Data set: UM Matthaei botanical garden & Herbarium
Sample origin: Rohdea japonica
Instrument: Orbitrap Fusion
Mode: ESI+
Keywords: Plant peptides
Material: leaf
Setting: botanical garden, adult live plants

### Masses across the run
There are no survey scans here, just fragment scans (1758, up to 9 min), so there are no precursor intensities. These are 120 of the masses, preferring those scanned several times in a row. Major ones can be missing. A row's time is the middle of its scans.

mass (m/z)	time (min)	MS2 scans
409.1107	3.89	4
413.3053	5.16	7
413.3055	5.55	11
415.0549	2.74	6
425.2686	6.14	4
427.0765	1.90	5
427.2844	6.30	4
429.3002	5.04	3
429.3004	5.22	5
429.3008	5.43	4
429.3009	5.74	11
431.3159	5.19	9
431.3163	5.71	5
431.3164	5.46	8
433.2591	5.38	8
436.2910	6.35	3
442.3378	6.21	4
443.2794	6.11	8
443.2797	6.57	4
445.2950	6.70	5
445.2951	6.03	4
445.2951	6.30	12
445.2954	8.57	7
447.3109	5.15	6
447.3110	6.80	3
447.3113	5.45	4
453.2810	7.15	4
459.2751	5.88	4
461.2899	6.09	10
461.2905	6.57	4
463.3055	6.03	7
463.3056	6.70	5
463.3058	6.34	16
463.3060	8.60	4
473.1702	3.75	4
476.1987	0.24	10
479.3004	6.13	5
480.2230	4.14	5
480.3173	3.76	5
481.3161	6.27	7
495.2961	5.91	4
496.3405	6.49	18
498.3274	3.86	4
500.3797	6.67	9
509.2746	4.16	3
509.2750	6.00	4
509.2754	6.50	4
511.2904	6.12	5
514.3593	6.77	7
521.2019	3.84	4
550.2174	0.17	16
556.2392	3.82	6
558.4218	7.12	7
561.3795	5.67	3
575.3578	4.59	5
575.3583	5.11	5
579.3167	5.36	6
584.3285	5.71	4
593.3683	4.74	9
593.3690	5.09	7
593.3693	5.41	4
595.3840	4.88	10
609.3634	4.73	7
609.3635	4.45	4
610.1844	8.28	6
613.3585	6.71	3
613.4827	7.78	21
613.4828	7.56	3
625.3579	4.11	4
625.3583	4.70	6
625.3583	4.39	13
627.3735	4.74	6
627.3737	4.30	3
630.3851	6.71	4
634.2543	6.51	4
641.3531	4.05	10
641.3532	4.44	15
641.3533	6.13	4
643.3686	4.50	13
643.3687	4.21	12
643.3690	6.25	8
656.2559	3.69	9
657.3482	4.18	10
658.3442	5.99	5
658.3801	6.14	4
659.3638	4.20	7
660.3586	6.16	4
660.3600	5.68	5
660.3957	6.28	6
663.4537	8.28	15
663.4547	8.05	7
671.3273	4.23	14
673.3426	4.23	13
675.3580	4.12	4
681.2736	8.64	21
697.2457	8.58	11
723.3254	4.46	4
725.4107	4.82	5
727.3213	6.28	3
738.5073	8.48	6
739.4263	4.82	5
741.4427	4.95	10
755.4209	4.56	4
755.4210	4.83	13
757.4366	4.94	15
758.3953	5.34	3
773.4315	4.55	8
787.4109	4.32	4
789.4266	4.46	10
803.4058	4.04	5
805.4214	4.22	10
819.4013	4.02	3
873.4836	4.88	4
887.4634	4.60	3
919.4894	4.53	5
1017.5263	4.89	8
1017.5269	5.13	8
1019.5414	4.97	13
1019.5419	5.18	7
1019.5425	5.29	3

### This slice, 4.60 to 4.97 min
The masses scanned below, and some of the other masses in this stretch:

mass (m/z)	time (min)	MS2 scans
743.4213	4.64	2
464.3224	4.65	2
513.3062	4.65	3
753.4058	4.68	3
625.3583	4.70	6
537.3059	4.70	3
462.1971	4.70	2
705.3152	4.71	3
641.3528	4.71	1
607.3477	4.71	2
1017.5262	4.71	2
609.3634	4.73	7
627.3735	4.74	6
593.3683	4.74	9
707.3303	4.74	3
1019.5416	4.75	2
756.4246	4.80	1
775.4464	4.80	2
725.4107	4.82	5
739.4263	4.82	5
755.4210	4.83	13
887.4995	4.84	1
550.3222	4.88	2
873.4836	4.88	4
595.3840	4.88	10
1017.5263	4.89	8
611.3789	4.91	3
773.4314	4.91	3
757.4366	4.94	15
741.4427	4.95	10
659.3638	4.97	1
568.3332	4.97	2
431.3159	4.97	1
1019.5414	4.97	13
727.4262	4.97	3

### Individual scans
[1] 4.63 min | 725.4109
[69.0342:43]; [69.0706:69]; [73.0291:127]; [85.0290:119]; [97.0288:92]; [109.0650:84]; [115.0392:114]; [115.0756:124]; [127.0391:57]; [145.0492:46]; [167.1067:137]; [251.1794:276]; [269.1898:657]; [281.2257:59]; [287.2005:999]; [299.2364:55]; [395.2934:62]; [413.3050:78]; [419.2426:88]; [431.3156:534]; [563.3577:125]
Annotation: C38H61O13+; most likely C38H60O13 as [M+H]+. No structure assigned. Likely class: Steroids and steroid derivatives.
Fragment ions:
- 563.3577 C32H51O8+
- 431.3156 C27H43O4+
- 419.2426 C24H35O6+
- 413.3050 C27H41O3+
- 299.2364 C21H31O+
- 287.2005 C19H27O2+
- 281.2257 C21H29+
- 269.1898 C19H25O+
- 251.1794 C19H23+
- 167.1067 C10H15O2+
- 145.0492 C6H9O4+
- 127.0391 C6H7O3+
- 115.0756 C6H11O2+
- 115.0392 C5H7O3+
- 109.0650 C7H9O+
- 97.0288 C5H5O2+
- 85.0290 C4H5O2+
- 73.0291 C3H5O2+
- 69.0706 C5H9+
- 69.0342 C4H5O+

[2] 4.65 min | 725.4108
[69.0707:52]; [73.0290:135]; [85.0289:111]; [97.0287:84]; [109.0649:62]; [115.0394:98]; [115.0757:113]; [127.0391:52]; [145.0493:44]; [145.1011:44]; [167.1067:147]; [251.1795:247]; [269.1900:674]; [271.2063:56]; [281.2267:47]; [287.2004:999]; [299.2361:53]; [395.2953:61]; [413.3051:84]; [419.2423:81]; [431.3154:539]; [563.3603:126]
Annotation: C38H61O13+; most likely C38H60O13 as [M+H]+. No structure assigned. Likely class: Steroids and steroid derivatives.
Fragment ions:
- 431.3154 C27H43O4+
- 419.2423 C24H35O6+
- 413.3051 C27H41O3+
- 395.2953 C27H39O2+
- 299.2361 C21H31O+
- 287.2004 C19H27O2+
- 281.2267 C21H29+
- 271.2063 C19H27O+
- 269.1900 C19H25O+
- 251.1795 C19H23+
- 167.1067 C10H15O2+
- 145.1011 C11H13+
- 145.0493 C6H9O4+
- 127.0391 C6H7O3+
- 115.0757 C6H11O2+
- 115.0394 C5H7O3+
- 109.0649 C7H9O+
- 97.0287 C5H5O2+
- 85.0289 C4H5O2+
- 73.0290 C3H5O2+
- 69.0707 C5H9+

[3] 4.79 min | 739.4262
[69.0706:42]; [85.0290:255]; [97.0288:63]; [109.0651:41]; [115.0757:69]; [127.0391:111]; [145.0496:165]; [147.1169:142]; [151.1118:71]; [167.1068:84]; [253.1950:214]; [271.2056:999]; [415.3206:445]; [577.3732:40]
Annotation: Tentatively Funkioside C, CC1CCC2(OC1)OC1CC3C4CC=C5CC(OC6OC(CO)C(OC7OC(CO)C(O)C(O)C7O)C(O)C6O)CCC5(C)C4CCC3(C)C1C2C or a related isomer (C39H62O13, [M+H]+). Likely class: Steroids and steroid derivatives.
Fragment ions:
- 577.3732 C33H53O8+
- 415.3206 C27H43O3+
- 271.2056 C19H27O+
- 253.1950 C19H25+
- 167.1068 C10H15O2+
- 151.1118 C10H15O+
- 147.1169 C11H15+
- 145.0496 C6H9O4+
- 127.0391 C6H7O3+
- 115.0757 C6H11O2+
- 109.0651 C7H9O+
- 97.0288 C5H5O2+
- 85.0290 C4H5O2+
- 69.0706 C5H9+
Ranked candidates:
- 6% Funkioside C, CC1CCC2(OC1)OC1CC3C4CC=C5CC(OC6OC(CO)C(OC7OC(CO)C(O)C(O)C7O)C(O)C6O)CCC5(C)C4CCC3(C)C1C2C as [M+H]+
- 5% Melongoside F, CC1CCC2(OC1)OC1CC3C4CC=C5CC(OC6OC(CO)C(O)C(O)C6OC6OC(CO)C(O)C(O)C6O)CCC5(C)C4CCC3(C)C1C2C as [M+H]+
- 3% CC1CCC2(OC1)OC1CC3C4CC=C5CC(OC6OC(CO)C(O)C(OC7OC(CO)C(O)C(O)C7O)C6O)CCC5(C)C4CCC3(C)C1C2C as [M+H]+
- 3% CC1CCC2(OC1)OC1C(O)C3C4CCC5CC(OC6OC(CO)C(O)C(O)C6OC6OC(CO)C(O)C(O)C6O)CCC5(C)C4CCC3(C)C1C2C as [M+H-H2O]+
- 3% CC(CCC1(O)OC2CC3C4CC=C5CC(OC6OC(CO)C(O)C(O)C6O)CCC5(C)C4CCC3(C)C2C1C)COC1OC(CO)C(O)C(O)C1O as [M+H-H2O]+
- 80% none of these

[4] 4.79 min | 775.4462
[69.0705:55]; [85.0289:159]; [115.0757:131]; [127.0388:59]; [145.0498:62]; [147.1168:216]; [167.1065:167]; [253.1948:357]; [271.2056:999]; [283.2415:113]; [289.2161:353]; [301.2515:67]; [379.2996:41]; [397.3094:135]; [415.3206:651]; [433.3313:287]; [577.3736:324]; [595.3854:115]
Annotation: Tentative composition C39H67O15+. This ion alone may not settle the call.
Fragment ions:
- 595.3854 C33H55O9+
- 577.3736 C33H53O8+
- 433.3313 C27H45O4+
- 415.3206 C27H43O3+
- 397.3094 C27H41O2+
- 379.2996 C27H39O+
- 289.2161 C19H29O2+
- 283.2415 C21H31+
- 271.2056 C19H27O+
- 253.1948 C19H25+
- 167.1065 C10H15O2+
- 147.1168 C11H15+
- 145.0498 C6H9O4+
- 127.0388 C6H7O3+
- 115.0757 C6H11O2+
- 85.0289 C4H5O2+
- 69.0705 C5H9+

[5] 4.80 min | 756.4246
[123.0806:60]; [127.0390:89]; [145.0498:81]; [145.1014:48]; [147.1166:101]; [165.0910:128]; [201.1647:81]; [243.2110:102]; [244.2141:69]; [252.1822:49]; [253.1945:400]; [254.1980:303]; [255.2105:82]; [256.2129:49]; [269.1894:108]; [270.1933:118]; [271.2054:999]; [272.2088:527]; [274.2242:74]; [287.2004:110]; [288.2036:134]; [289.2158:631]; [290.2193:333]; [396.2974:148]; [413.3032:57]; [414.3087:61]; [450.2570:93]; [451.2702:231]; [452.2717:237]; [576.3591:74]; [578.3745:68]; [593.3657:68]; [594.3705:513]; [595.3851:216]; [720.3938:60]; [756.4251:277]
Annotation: The ion is C39H63O14+. Likely class: Steroids and steroid derivatives. What was isolated is the M+1 isotope of that ion.

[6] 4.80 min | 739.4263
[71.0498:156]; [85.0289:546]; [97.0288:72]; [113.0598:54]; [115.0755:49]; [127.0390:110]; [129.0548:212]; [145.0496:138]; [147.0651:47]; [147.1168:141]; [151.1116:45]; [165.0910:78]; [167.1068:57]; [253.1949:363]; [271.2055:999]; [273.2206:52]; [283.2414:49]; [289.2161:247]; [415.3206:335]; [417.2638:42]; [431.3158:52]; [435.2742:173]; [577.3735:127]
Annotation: Tentatively Funkioside C, CC1CCC2(OC1)OC1CC3C4CC=C5CC(OC6OC(CO)C(OC7OC(CO)C(O)C(O)C7O)C(O)C6O)CCC5(C)C4CCC3(C)C1C2C or a related isomer (C39H62O13, [M+H]+). Likely class: Steroids and steroid derivatives.
Fragment ions:
- 577.3735 C33H53O8+
- 435.2742 C25H39O6+
- 431.3158 C27H43O4+
- 417.2638 C25H37O5+
- 415.3206 C27H43O3+
- 289.2161 C19H29O2+
- 283.2414 C21H31+
- 273.2206 C19H29O+
- 271.2055 C19H27O+
- 253.1949 C19H25+
- 167.1068 C10H15O2+
- 165.0910 C10H13O2+
- 151.1116 C10H15O+
- 147.1168 C11H15+
- 147.0651 C6H11O4+
- 145.0496 C6H9O4+
- 129.0548 C6H9O3+
- 127.0390 C6H7O3+
- 115.0755 C6H11O2+
- 113.0598 C6H9O2+
- 97.0288 C5H5O2+
- 85.0289 C4H5O2+
- 71.0498 C4H7O+
Ranked candidates:
- 6% Funkioside C, CC1CCC2(OC1)OC1CC3C4CC=C5CC(OC6OC(CO)C(OC7OC(CO)C(O)C(O)C7O)C(O)C6O)CCC5(C)C4CCC3(C)C1C2C as [M+H]+
- 5% Melongoside F, CC1CCC2(OC1)OC1CC3C4CC=C5CC(OC6OC(CO)C(O)C(O)C6OC6OC(CO)C(O)C(O)C6O)CCC5(C)C4CCC3(C)C1C2C as [M+H]+
- 3% CC1CCC2(OC1)OC1CC3C4CC=C5CC(OC6OC(CO)C(O)C(OC7OC(CO)C(O)C(O)C7O)C6O)CCC5(C)C4CCC3(C)C1C2C as [M+H]+
- 3% CC1CCC2(OC1)OC1C(O)C3C4CCC5CC(OC6OC(CO)C(O)C(O)C6OC6OC(CO)C(O)C(O)C6O)CCC5(C)C4CCC3(C)C1C2C as [M+H-H2O]+
- 3% CC(CCC1(O)OC2CC3C4CC=C5CC(OC6OC(CO)C(O)C(O)C6O)CCC5(C)C4CCC3(C)C2C1C)COC1OC(CO)C(O)C(O)C1O as [M+H-H2O]+
- 80% none of these

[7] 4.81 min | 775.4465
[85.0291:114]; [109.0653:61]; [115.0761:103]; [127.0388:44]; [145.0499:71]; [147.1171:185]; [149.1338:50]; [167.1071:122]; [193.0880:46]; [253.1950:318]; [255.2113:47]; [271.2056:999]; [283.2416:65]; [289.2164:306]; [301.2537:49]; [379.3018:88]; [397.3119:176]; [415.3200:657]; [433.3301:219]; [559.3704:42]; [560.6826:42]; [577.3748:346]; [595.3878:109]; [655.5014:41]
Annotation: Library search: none. Formula: undetermined. Low-mass fragments fit 167.1071 C10H15O2+, 147.1171 C11H15+, 145.0499 C6H9O4+, 109.0653 C7H9O+.

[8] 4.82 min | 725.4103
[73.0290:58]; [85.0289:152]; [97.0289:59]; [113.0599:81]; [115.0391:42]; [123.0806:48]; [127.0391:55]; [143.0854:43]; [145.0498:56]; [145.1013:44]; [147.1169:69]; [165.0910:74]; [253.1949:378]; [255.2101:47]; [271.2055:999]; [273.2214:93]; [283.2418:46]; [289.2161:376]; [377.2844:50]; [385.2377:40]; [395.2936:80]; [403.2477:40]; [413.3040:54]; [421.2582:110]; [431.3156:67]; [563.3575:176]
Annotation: The ion is C38H61O13+. Likely class: Steroids and steroid derivatives.
Fragment ions:
- 563.3575 C32H51O8+
- 431.3156 C27H43O4+
- 421.2582 C24H37O6+
- 403.2477 C24H35O5+
- 395.2936 C27H39O2+
- 385.2377 C24H33O4+
- 377.2844 C27H37O+
- 289.2161 C19H29O2+
- 283.2418 C21H31+
- 273.2214 C19H29O+
- 271.2055 C19H27O+
- 255.2101 C19H27+
- 253.1949 C19H25+
- 165.0910 C10H13O2+
- 147.1169 C11H15+
- 145.1013 C11H13+
- 145.0498 C6H9O4+
- 143.0854 C11H11+
- 127.0391 C6H7O3+
- 123.0806 C8H11O+
- 115.0391 C5H7O3+
- 113.0599 C6H9O2+
- 97.0289 C5H5O2+
- 85.0289 C4H5O2+
- 73.0290 C3H5O2+

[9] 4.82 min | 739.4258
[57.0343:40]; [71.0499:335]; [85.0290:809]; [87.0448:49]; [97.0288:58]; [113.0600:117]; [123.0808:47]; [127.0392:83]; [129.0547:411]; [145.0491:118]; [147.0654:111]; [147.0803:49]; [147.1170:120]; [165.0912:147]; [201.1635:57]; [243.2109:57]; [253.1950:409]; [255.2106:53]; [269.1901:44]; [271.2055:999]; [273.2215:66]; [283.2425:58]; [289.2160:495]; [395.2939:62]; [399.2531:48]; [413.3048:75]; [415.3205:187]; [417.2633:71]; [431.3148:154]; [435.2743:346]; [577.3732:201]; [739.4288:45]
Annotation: The ion is C39H63O13+. Likely class: Steroids and steroid derivatives. This scan alone may not settle the call.
Fragment ions:
- 739.4288 C39H63O13+ precursor
- 577.3732 C33H53O8+
- 435.2743 C25H39O6+
- 431.3148 C27H43O4+
- 417.2633 C25H37O5+
- 415.3205 C27H43O3+
- 413.3048 C27H41O3+
- 399.2531 C25H35O4+
- 395.2939 C27H39O2+
- 289.2160 C19H29O2+
- 283.2425 C21H31+
- 273.2215 C19H29O+
- 271.2055 C19H27O+
- 269.1901 C19H25O+
- 255.2106 C19H27+
- 253.1950 C19H25+
- 243.2109 C18H27+
- 201.1635 C15H21+
- 165.0912 C10H13O2+
- 147.1170 C11H15+
- 147.0803 C10H11O+
- 147.0654 C6H11O4+
- 145.0491 C6H9O4+
- 129.0547 C6H9O3+
- 127.0392 C6H7O3+
- 123.0808 C8H11O+
- 113.0600 C6H9O2+
- 97.0288 C5H5O2+
- 87.0448 C4H7O2+
- 85.0290 C4H5O2+
- 71.0499 C4H7O+
- 57.0343 C3H5O+

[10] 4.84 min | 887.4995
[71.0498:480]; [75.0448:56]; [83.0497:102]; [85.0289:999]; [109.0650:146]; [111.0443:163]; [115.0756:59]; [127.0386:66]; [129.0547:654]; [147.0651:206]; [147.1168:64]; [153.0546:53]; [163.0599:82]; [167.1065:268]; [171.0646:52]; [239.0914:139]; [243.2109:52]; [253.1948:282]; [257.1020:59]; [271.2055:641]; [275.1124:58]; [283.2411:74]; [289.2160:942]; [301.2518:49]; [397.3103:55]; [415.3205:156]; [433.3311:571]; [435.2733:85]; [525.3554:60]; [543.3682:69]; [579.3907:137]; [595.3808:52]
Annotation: C45H75O17+; most likely C45H74O17 as [M+H]+. No structure assigned. Likely class: Steroids and steroid derivatives.
Fragment ions:
- 579.3907 C33H55O8+
- 543.3682 C33H51O6+
- 435.2733 C25H39O6+
- 433.3311 C27H45O4+
- 415.3205 C27H43O3+
- 397.3103 C27H41O2+
- 289.2160 C19H29O2+
- 275.1124 C12H19O7+
- 271.2055 C19H27O+
- 257.1020 C12H17O6+
- 253.1948 C19H25+
- 243.2109 C18H27+
- 239.0914 C12H15O5+
- 171.0646 C8H11O4+
- 167.1065 C10H15O2+
- 163.0599 C6H11O5+
- 153.0546 C8H9O3+
- 147.1168 C11H15+
- 147.0651 C6H11O4+
- 129.0547 C6H9O3+
- 127.0386 C6H7O3+
- 115.0756 C6H11O2+
- 111.0443 C6H7O2+
- 109.0650 C7H9O+
- 85.0289 C4H5O2+
- 83.0497 C5H7O+
- 75.0448 C3H7O2+
- 71.0498 C4H7O+
Ranked candidates for C45H74O17 [M+H]+:
- 14% CC1CCC2(OC1)OC1CC3C4CCC5CC(OC6OC(CO)C(OC7OC(C)C(O)C(O)C7O)C(O)C6OC6OC(C)C(O)C(O)C6O)C(O)CC5(C)C4CCC3(C)C1C2C
- 6% b-Chlorogenin 3-[2'',4''-dirhamnosylglucoside], CC1CCC2(OC1)OC1CC3C4CC(O)C5CC(OC6OC(CO)C(OC7OC(C)C(O)C(O)C7O)C(O)C6OC6OC(C)C(O)C(O)C6O)CCC5(C)C4CCC3(C)C1C2C
- 80% none of these

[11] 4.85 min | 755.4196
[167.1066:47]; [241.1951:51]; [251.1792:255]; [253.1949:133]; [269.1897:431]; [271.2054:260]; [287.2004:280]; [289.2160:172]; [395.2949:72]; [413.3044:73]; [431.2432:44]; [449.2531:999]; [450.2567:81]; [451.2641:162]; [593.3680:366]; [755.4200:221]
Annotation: The ion is C39H63O14+.
Fragment ions:
- 755.4200 C39H63O14+ precursor
- 593.3680 C33H53O9+
- 449.2531 C25H37O7+
- 431.2432 C25H35O6+
- 413.3044 C27H41O3+
- 395.2949 C27H39O2+
- 289.2160 C19H29O2+
- 287.2004 C19H27O2+
- 271.2054 C19H27O+
- 269.1897 C19H25O+
- 253.1949 C19H25+
- 251.1792 C19H23+
- 241.1951 C18H25+
- 167.1066 C10H15O2+

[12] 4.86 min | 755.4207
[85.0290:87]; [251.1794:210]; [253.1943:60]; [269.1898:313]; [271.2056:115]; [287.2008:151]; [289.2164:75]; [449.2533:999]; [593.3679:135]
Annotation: The ion is C39H63O14+. Likely class: Steroids and steroid derivatives.
Fragment ions:
- 593.3679 C33H53O9+
- 449.2533 C25H37O7+
- 289.2164 C19H29O2+
- 287.2008 C19H27O2+
- 271.2056 C19H27O+
- 269.1898 C19H25O+
- 253.1943 C19H25+
- 251.1794 C19H23+
- 85.0290 C4H5O2+

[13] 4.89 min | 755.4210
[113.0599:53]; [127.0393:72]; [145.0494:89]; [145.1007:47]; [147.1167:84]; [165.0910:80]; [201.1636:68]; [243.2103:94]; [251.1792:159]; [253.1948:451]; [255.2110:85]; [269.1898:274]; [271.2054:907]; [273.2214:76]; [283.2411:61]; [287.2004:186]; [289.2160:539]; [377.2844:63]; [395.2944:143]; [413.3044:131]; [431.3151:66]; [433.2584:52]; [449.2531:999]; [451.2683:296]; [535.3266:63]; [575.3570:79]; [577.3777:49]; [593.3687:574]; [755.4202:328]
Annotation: The ion is C39H63O14+. Likely class: Steroids and steroid derivatives.
Fragment ions:
- 755.4202 C39H63O14+ precursor
- 593.3687 C33H53O9+
- 575.3570 C33H51O8+
- 535.3266 C30H47O8+
- 451.2683 C25H39O7+
- 449.2531 C25H37O7+
- 433.2584 C25H37O6+
- 431.3151 C27H43O4+
- 413.3044 C27H41O3+
- 395.2944 C27H39O2+
- 377.2844 C27H37O+
- 289.2160 C19H29O2+
- 287.2004 C19H27O2+
- 273.2214 C19H29O+
- 271.2054 C19H27O+
- 269.1898 C19H25O+
- 255.2110 C19H27+
- 253.1948 C19H25+
- 251.1792 C19H23+
- 243.2103 C18H27+
- 201.1636 C15H21+
- 165.0910 C10H13O2+
- 147.1167 C11H15+
- 145.1007 C11H13+
- 145.0494 C6H9O4+
- 127.0393 C6H7O3+
- 113.0599 C6H9O2+

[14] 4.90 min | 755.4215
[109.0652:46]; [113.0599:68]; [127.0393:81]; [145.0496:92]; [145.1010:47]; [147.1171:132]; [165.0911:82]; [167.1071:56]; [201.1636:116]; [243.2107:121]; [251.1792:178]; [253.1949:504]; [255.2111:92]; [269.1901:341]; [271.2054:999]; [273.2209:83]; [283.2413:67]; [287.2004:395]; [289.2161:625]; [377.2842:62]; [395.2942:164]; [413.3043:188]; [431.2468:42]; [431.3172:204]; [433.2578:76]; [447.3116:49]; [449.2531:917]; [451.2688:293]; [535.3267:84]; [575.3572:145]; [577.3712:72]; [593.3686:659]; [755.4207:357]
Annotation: The ion is C39H63O14+.
Fragment ions:
- 755.4207 C39H63O14+ precursor
- 593.3686 C33H53O9+
- 575.3572 C33H51O8+
- 535.3267 C30H47O8+
- 451.2688 C25H39O7+
- 449.2531 C25H37O7+
- 447.3116 C27H43O5+
- 433.2578 C25H37O6+
- 413.3043 C27H41O3+
- 395.2942 C27H39O2+
- 377.2842 C27H37O+
- 289.2161 C19H29O2+
- 287.2004 C19H27O2+
- 283.2413 C21H31+
- 273.2209 C19H29O+
- 271.2054 C19H27O+
- 269.1901 C19H25O+
- 255.2111 C19H27+
- 253.1949 C19H25+
- 251.1792 C19H23+
- 243.2107 C18H27+
- 201.1636 C15H21+
- 167.1071 C10H15O2+
- 165.0911 C10H13O2+
- 147.1171 C11H15+
- 145.1010 C11H13+
- 145.0496 C6H9O4+
- 127.0393 C6H7O3+
- 113.0599 C6H9O2+
- 109.0652 C7H9O+

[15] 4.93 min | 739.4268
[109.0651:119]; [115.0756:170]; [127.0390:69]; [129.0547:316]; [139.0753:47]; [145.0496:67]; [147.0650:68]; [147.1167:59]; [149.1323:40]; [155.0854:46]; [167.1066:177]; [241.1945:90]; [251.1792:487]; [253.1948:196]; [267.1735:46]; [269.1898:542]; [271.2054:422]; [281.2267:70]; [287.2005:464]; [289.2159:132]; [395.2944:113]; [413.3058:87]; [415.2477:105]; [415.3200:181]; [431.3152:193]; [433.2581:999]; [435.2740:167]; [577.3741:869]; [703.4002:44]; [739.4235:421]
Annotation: The ion is C39H63O13+. Likely class: Steroids and steroid derivatives.
Fragment ions:
- 739.4235 C39H63O13+ precursor
- 577.3741 C33H53O8+
- 435.2740 C25H39O6+
- 433.2581 C25H37O6+
- 431.3152 C27H43O4+
- 415.3200 C27H43O3+
- 415.2477 C25H35O5+
- 413.3058 C27H41O3+
- 395.2944 C27H39O2+
- 289.2159 C19H29O2+
- 287.2005 C19H27O2+
- 281.2267 C21H29+
- 271.2054 C19H27O+
- 269.1898 C19H25O+
- 267.1735 C19H23O+
- 253.1948 C19H25+
- 251.1792 C19H23+
- 241.1945 C18H25+
- 167.1066 C10H15O2+
- 155.0854 C12H11+
- 149.1323 C11H17+
- 147.1167 C11H15+
- 147.0650 C6H11O4+
- 145.0496 C6H9O4+
- 139.0753 C8H11O2+
- 129.0547 C6H9O3+
- 127.0390 C6H7O3+
- 115.0756 C6H11O2+
- 109.0651 C7H9O+

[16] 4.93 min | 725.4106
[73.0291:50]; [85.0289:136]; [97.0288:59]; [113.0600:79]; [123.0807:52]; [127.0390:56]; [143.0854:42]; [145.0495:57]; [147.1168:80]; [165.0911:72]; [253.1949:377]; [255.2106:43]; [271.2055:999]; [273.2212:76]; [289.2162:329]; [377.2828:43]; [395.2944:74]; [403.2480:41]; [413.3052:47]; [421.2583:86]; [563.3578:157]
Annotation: The ion is C38H61O13+. Likely class: Steroids and steroid derivatives.
Fragment ions:
- 563.3578 C32H51O8+
- 421.2583 C24H37O6+
- 413.3052 C27H41O3+
- 403.2480 C24H35O5+
- 395.2944 C27H39O2+
- 289.2162 C19H29O2+
- 273.2212 C19H29O+
- 271.2055 C19H27O+
- 255.2106 C19H27+
- 253.1949 C19H25+
- 165.0911 C10H13O2+
- 147.1168 C11H15+
- 145.0495 C6H9O4+
- 143.0854 C11H11+
- 127.0390 C6H7O3+
- 123.0807 C8H11O+
- 113.0600 C6H9O2+
- 97.0288 C5H5O2+
- 85.0289 C4H5O2+
- 73.0291 C3H5O2+

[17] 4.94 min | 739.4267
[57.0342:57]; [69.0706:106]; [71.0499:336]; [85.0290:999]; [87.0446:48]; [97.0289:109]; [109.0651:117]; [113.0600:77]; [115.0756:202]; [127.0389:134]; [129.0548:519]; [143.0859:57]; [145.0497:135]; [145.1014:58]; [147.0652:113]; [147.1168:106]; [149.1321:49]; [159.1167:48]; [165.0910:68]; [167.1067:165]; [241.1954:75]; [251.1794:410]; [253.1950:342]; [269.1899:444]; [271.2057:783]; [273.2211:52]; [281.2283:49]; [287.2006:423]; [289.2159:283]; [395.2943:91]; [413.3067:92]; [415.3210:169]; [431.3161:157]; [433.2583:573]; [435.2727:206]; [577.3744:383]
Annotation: The ion is C39H63O13+. Likely class: Steroids and steroid derivatives.
Fragment ions:
- 577.3744 C33H53O8+
- 433.2583 C25H37O6+
- 431.3161 C27H43O4+
- 415.3210 C27H43O3+
- 395.2943 C27H39O2+
- 289.2159 C19H29O2+
- 287.2006 C19H27O2+
- 273.2211 C19H29O+
- 271.2057 C19H27O+
- 269.1899 C19H25O+
- 253.1950 C19H25+
- 251.1794 C19H23+
- 241.1954 C18H25+
- 167.1067 C10H15O2+
- 165.0910 C10H13O2+
- 159.1167 C12H15+
- 149.1321 C11H17+
- 147.1168 C11H15+
- 147.0652 C6H11O4+
- 145.1014 C11H13+
- 145.0497 C6H9O4+
- 143.0859 C11H11+
- 129.0548 C6H9O3+
- 127.0389 C6H7O3+
- 115.0756 C6H11O2+
- 113.0600 C6H9O2+
- 109.0651 C7H9O+
- 97.0289 C5H5O2+
- 87.0446 C4H7O2+
- 85.0290 C4H5O2+
- 71.0499 C4H7O+
- 69.0706 C5H9+
- 57.0342 C3H5O+

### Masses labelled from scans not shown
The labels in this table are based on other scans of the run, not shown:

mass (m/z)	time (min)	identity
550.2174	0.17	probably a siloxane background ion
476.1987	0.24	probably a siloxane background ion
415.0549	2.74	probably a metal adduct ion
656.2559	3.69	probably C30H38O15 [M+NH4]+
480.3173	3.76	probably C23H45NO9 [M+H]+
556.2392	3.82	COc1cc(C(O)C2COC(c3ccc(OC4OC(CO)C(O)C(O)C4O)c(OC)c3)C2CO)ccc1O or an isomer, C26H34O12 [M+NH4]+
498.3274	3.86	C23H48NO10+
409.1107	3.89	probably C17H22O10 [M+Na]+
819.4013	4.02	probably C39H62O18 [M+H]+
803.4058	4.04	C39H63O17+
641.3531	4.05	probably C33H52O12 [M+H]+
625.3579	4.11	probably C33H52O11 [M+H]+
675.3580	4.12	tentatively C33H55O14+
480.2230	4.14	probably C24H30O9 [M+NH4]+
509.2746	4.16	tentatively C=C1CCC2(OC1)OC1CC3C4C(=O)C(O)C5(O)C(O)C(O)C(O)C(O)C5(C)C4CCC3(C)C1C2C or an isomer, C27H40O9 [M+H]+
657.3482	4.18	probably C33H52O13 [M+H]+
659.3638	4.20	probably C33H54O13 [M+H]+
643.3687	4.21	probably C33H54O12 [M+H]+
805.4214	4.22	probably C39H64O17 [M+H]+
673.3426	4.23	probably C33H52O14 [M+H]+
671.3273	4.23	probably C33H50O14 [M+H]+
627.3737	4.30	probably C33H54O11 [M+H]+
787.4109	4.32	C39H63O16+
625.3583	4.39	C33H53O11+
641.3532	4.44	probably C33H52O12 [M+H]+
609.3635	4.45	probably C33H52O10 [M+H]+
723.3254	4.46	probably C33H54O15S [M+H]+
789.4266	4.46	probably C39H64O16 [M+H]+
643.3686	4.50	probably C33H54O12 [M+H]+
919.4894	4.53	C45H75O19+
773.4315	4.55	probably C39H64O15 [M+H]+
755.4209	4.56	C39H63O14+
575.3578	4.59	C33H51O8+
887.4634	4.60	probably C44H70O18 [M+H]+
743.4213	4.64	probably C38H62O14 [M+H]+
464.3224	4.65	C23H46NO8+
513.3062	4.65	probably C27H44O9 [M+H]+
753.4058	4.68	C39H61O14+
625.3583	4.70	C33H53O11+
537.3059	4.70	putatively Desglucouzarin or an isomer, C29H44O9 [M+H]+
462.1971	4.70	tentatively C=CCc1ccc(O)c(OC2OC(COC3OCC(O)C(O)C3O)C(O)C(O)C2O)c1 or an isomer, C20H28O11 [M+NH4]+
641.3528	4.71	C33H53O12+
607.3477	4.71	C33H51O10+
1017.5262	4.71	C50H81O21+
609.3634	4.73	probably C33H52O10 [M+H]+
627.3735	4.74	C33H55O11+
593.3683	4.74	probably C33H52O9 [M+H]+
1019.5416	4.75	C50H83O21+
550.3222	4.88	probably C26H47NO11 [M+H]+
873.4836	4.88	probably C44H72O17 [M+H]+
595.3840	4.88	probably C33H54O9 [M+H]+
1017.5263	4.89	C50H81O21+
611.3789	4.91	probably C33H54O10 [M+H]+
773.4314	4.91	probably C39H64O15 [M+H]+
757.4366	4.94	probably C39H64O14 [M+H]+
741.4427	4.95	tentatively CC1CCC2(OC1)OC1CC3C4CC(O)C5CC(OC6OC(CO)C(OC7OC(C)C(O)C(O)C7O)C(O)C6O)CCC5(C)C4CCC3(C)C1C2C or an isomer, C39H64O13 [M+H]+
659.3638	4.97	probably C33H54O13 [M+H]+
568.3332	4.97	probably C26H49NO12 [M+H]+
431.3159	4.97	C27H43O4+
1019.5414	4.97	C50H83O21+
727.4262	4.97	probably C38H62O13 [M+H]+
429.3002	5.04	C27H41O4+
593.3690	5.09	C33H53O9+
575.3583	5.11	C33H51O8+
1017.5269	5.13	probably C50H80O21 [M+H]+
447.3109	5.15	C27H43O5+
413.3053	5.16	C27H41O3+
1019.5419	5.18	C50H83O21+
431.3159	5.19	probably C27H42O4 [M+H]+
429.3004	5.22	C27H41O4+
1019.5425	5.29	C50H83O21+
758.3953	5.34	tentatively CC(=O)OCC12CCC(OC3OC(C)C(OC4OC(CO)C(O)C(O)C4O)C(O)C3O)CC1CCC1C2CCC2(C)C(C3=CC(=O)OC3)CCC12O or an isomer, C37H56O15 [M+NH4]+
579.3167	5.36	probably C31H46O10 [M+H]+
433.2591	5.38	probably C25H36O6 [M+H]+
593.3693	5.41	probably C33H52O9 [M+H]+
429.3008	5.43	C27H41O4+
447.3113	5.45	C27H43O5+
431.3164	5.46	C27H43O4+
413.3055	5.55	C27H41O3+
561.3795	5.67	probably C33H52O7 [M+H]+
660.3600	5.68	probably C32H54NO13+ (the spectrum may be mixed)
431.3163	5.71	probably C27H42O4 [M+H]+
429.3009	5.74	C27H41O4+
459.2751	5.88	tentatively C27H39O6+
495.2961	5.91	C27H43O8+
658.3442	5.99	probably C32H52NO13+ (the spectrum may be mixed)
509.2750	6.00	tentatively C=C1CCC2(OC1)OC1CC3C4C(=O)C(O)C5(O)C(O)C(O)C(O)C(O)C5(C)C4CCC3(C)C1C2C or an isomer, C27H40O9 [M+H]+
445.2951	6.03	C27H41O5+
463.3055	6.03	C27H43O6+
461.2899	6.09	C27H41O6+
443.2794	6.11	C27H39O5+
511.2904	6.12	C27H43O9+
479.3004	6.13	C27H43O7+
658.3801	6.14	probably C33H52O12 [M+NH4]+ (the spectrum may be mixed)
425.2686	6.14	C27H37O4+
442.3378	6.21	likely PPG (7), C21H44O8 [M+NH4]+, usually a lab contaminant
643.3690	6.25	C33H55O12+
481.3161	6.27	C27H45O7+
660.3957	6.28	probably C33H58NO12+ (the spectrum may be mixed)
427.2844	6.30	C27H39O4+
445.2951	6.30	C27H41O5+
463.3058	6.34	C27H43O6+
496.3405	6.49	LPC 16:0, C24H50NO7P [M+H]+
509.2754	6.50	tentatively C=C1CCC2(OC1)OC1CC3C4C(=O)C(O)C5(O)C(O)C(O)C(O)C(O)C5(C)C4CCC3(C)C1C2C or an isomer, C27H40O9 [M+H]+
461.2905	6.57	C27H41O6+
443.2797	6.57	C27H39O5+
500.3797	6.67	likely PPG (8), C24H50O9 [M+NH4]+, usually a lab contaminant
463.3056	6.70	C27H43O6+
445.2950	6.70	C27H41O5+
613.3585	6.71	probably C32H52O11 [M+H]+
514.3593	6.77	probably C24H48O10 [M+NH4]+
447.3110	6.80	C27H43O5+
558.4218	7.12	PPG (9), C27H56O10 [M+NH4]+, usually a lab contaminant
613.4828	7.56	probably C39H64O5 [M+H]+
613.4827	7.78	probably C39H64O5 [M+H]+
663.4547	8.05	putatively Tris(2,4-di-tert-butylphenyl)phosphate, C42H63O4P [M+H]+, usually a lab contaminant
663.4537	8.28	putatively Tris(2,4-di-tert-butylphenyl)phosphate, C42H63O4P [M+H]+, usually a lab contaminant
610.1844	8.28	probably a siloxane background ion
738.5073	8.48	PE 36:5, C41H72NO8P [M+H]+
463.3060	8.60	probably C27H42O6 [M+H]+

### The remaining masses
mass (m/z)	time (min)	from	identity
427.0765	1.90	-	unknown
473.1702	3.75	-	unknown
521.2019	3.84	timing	probably [M+H-H2O]+ of the molecule that gives 556.2392 (C26H34O12)
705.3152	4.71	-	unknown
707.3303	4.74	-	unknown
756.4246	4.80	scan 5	perhaps an isotope peak of C39H63O14+
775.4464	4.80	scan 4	tentatively C39H67O15+
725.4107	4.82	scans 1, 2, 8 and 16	probably C38H60O13 [M+H]+
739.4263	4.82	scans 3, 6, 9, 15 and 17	tentatively Funkioside C or an isomer, C39H62O13 [M+H]+
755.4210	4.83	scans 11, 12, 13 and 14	C39H63O14+
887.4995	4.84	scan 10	probably C45H74O17 [M+H]+
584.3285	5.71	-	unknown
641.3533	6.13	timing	probably [M+H]+ of the molecule that gives 658.3801 (C33H52O12)
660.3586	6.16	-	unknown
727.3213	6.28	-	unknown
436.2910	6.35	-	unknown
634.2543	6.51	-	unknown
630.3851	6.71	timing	probably [M+NH4]+ of the molecule that gives 613.3585 (C32H52O11)
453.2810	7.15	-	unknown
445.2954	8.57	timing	probably [M+H-H2O]+ of the molecule that gives 463.3060 (C27H42O6)
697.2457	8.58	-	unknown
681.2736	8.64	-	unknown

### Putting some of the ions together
- At 3.82 min, 2 masses probably come from one molecule, COc1cc(C(O)C2COC(c3ccc(OC4OC(CO)C(O)C(O)C4O)c(OC)c3)C2CO)ccc1O or an isomer (C26H34O12): 556.2392 [M+NH4]+ and 521.2019 [M+H-H2O]+.
- At 6.14 min, 2 masses probably come from one molecule, C33H52O12: 658.3801 [M+NH4]+ and 641.3533 [M+H]+.
- At 6.71 min, 2 masses probably come from one molecule, C32H52O11: 613.3585 [M+H]+ and 630.3851 [M+NH4]+.
- At 8.60 min, 2 masses probably come from one molecule, C27H42O6: 463.3060 [M+H]+ and 445.2954 [M+H-H2O]+.